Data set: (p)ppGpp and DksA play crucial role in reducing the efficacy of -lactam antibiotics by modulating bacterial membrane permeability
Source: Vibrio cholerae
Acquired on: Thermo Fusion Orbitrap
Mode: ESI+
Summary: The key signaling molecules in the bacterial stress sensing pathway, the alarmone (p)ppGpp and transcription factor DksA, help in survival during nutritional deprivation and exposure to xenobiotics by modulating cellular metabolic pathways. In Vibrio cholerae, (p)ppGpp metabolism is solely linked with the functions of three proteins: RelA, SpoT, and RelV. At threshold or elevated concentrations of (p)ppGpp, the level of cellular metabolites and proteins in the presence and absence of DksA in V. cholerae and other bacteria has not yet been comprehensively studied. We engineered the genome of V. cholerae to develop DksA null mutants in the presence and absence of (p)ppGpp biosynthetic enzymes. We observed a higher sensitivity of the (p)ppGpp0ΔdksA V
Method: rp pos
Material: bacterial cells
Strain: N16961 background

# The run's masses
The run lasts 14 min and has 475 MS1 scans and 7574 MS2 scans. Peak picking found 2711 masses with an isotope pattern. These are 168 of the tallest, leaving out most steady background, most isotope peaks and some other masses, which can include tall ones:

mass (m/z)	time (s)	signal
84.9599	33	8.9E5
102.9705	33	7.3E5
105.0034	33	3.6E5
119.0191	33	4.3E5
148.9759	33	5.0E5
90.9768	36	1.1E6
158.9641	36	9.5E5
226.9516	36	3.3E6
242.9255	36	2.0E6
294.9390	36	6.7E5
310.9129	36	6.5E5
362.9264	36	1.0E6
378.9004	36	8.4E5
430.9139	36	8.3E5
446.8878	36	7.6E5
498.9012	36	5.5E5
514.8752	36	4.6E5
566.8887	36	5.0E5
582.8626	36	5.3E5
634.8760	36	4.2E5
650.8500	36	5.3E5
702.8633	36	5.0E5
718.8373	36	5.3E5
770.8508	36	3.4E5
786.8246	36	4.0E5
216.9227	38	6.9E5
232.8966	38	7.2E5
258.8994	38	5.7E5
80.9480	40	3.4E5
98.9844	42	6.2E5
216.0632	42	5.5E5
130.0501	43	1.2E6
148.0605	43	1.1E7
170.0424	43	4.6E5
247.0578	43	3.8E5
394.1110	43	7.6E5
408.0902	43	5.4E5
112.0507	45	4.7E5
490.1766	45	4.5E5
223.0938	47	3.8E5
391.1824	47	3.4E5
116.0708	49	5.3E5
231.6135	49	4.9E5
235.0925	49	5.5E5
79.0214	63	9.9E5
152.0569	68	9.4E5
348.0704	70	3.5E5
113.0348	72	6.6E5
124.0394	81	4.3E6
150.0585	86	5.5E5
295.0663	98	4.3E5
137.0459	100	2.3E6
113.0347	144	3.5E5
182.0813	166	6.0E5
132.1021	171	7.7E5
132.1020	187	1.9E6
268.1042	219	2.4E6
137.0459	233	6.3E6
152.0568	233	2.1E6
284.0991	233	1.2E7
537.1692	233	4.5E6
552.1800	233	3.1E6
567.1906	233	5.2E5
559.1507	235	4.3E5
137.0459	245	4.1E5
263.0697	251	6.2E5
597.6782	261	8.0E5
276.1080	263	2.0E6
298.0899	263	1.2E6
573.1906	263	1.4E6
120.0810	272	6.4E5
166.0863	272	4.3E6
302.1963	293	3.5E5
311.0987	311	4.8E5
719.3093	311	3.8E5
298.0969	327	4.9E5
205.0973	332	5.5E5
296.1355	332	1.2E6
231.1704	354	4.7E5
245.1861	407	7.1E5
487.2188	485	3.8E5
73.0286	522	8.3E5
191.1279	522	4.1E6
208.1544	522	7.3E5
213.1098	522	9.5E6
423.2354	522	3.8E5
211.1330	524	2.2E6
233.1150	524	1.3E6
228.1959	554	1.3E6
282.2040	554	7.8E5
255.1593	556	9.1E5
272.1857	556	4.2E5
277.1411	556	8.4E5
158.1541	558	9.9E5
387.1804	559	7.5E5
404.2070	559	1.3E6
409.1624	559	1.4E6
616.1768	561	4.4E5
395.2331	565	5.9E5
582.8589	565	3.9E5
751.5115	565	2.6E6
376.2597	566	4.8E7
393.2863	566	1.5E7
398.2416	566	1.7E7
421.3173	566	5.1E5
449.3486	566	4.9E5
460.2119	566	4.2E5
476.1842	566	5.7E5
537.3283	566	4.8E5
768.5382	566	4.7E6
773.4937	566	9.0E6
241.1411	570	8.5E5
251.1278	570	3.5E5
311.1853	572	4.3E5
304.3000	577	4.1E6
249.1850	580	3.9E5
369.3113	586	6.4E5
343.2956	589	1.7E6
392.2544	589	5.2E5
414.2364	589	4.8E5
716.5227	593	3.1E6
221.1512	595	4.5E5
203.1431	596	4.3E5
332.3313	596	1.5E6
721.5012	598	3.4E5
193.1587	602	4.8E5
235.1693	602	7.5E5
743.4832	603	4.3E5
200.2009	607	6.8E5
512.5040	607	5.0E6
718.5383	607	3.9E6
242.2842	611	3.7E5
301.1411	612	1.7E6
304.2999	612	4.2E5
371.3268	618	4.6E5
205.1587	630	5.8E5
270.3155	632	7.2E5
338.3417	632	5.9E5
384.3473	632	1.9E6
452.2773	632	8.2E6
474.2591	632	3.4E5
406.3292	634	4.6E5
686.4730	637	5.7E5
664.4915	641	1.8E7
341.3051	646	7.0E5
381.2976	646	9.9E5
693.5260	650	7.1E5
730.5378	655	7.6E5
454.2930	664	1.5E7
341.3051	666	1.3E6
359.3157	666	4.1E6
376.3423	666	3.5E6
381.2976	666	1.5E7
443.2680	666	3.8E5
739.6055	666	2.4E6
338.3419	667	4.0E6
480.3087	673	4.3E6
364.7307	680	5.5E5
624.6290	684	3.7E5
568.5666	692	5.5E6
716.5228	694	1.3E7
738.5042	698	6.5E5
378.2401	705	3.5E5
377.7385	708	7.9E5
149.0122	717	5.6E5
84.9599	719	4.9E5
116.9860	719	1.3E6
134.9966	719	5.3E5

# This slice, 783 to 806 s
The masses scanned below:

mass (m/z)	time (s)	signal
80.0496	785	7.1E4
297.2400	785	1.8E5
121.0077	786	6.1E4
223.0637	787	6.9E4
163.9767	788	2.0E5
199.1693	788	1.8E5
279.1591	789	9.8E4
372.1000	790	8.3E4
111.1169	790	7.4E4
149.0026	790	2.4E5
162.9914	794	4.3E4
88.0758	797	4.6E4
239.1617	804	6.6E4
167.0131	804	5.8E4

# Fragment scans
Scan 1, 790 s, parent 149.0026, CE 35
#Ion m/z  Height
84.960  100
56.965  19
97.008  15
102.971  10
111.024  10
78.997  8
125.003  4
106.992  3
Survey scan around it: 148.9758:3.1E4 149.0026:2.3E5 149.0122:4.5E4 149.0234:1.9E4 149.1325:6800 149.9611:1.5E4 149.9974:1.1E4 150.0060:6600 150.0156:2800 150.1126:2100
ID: Likely calcium adduct ion: CaC5H5N2O+.

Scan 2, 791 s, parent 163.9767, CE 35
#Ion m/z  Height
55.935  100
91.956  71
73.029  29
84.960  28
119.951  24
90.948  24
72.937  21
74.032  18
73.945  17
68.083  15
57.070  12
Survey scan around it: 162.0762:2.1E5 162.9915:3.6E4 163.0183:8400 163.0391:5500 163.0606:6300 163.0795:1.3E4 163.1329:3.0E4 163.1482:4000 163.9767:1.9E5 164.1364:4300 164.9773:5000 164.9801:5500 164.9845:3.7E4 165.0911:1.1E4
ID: Reads as inorganic or metal-containing ion.

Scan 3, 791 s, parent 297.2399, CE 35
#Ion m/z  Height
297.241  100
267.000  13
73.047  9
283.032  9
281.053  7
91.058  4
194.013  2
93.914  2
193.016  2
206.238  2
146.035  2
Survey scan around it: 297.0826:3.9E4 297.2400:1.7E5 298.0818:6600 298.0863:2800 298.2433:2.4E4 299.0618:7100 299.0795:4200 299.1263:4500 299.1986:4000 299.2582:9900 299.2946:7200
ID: Ion formula C16H34NaO3+; adduct and structure open. This ion alone may not settle the call.

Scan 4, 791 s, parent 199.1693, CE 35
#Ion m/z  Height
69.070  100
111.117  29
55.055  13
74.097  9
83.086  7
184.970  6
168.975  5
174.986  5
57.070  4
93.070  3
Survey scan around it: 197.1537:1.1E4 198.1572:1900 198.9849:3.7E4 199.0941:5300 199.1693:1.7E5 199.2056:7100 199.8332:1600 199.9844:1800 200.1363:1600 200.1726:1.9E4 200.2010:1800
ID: Likely formula C12H22O2 ([M+H]+, ion C12H23O2+).

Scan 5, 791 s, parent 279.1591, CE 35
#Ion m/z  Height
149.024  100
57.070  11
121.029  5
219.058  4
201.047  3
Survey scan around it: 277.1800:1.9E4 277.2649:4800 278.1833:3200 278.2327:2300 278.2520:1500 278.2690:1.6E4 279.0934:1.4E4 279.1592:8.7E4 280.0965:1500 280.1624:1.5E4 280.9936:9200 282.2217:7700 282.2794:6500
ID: Likely Dibutyl phthalate, CCCCOC(=O)c1ccccc1C(=O)OCCCC or a close isomer (C16H22O4, [M+H]+).

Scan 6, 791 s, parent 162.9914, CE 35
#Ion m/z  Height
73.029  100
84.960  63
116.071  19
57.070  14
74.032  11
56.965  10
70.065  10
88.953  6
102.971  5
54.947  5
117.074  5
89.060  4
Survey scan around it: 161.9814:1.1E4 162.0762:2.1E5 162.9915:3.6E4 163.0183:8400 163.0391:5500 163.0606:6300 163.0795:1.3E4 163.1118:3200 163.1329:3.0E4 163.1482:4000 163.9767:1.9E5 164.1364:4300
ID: Unknown. The spectrum may be mixed.

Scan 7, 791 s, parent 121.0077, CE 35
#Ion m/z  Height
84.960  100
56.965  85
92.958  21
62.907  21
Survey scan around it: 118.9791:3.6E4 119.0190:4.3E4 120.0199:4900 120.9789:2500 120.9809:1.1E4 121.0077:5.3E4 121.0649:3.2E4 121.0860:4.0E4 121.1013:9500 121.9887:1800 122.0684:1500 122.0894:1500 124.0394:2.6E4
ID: Reads as inorganic or metal-containing ion. The spectrum may be mixed.

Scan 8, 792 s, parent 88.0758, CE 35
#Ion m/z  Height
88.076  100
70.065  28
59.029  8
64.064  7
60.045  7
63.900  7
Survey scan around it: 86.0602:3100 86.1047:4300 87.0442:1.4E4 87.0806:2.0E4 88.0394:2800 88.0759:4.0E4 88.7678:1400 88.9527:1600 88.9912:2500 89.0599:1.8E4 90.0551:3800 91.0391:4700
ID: Precursor loses H2O to 70.065, C2H4 to 60.045. Likely formula C4H9NO ([M+H]+, ion C4H10NO+).
Candidates for C4H9NO [M+H]+, with the chance of each: 0.17 2-(1-Aziridinyl)ethanol, OCCN1CC1; 0.10 1-ethylaziridin-2-ol, CCN1CC1O; 0.06 2-aminobut-3-en-2-ol, C=CC(C)(N)O; 0.67 other

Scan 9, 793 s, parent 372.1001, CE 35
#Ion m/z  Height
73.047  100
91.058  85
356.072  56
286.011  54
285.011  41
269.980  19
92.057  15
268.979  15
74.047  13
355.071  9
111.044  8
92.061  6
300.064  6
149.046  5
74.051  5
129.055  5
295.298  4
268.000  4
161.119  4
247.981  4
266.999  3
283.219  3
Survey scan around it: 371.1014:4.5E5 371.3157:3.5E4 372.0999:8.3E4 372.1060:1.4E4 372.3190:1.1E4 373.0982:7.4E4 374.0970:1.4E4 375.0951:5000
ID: Fragments with one fitting formula: 149.046 C5H9O5+, 111.044 C6H7O2+.

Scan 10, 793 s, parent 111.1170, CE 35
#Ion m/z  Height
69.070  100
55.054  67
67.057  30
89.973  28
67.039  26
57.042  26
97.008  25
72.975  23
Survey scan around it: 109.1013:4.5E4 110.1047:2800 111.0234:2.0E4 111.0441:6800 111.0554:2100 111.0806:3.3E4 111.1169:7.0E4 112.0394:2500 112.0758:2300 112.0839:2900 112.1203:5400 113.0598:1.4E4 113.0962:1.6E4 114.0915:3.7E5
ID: Precursor loses C3H6 to 69.070, C4H8 to 55.054. Likely formula C8H16O ([M+H-H2O]+, ion C8H15+). A better scan would help confirm this.

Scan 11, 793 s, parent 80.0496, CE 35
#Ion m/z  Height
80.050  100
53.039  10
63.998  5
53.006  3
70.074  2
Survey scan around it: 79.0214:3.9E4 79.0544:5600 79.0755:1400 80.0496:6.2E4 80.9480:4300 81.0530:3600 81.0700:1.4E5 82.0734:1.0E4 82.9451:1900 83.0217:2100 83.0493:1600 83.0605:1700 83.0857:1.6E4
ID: Precursor loses HCN to 53.039. Ion formula C5H6N+; adduct and structure open. A better scan would help confirm this.

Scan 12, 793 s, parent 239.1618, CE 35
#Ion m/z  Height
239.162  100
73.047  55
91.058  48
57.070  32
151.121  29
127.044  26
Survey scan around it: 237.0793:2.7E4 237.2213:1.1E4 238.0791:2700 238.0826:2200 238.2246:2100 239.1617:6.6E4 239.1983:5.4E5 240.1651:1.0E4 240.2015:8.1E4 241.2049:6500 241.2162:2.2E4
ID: Reads as siloxane background ion. A better scan would help confirm this. The spectrum may be mixed.

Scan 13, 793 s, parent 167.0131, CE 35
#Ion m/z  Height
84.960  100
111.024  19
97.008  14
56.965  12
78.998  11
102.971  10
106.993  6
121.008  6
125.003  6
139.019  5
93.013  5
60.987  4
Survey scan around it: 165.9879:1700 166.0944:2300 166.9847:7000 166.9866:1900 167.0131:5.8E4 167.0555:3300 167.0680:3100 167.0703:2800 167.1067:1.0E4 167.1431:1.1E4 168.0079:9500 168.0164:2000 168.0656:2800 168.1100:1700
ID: Likely calcium adduct ion: CaC5H7N2O2+.

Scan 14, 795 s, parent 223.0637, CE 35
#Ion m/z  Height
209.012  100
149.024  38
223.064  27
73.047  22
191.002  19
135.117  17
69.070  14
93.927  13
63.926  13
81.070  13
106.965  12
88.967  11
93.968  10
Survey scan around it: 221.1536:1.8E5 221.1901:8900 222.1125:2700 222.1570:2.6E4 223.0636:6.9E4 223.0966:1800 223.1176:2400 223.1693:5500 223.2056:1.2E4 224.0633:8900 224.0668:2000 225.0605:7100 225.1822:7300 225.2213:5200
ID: Fragments with one fitting formula: 81.070 C6H9+, 69.070 C5H9+.

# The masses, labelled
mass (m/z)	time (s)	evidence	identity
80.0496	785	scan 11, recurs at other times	probably C5H6N+ (perhaps background, or a peak's tail)
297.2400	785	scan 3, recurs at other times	probably C16H34NaO3+ (perhaps background, or a peak's tail)
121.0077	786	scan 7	probably an inorganic or metal-containing ion
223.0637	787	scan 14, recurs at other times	unassigned (perhaps background, or a peak's tail)
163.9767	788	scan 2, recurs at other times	probably an inorganic or metal-containing ion (perhaps background, or a peak's tail)
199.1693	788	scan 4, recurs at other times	probably C12H22O2 [M+H]+ (perhaps background, or a peak's tail)
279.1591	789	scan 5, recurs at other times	likely Dibutyl phthalate or an isomer, C16H22O4 [M+H]+, usually a lab contaminant (perhaps background, or a peak's tail)
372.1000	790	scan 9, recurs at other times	unassigned (perhaps background, or a peak's tail)
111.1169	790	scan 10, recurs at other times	probably C8H16O [M+H-H2O]+ (perhaps background, or a peak's tail)
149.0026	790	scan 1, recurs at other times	probably a calcium adduct ion (perhaps background, or a peak's tail)
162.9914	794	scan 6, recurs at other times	unassigned (perhaps background, or a peak's tail)
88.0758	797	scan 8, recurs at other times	probably C4H9NO [M+H]+ (perhaps background, or a peak's tail)
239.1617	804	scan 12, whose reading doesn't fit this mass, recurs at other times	unassigned (perhaps background, or a peak's tail)
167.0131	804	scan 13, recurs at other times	probably a calcium adduct ion (perhaps background, or a peak's tail)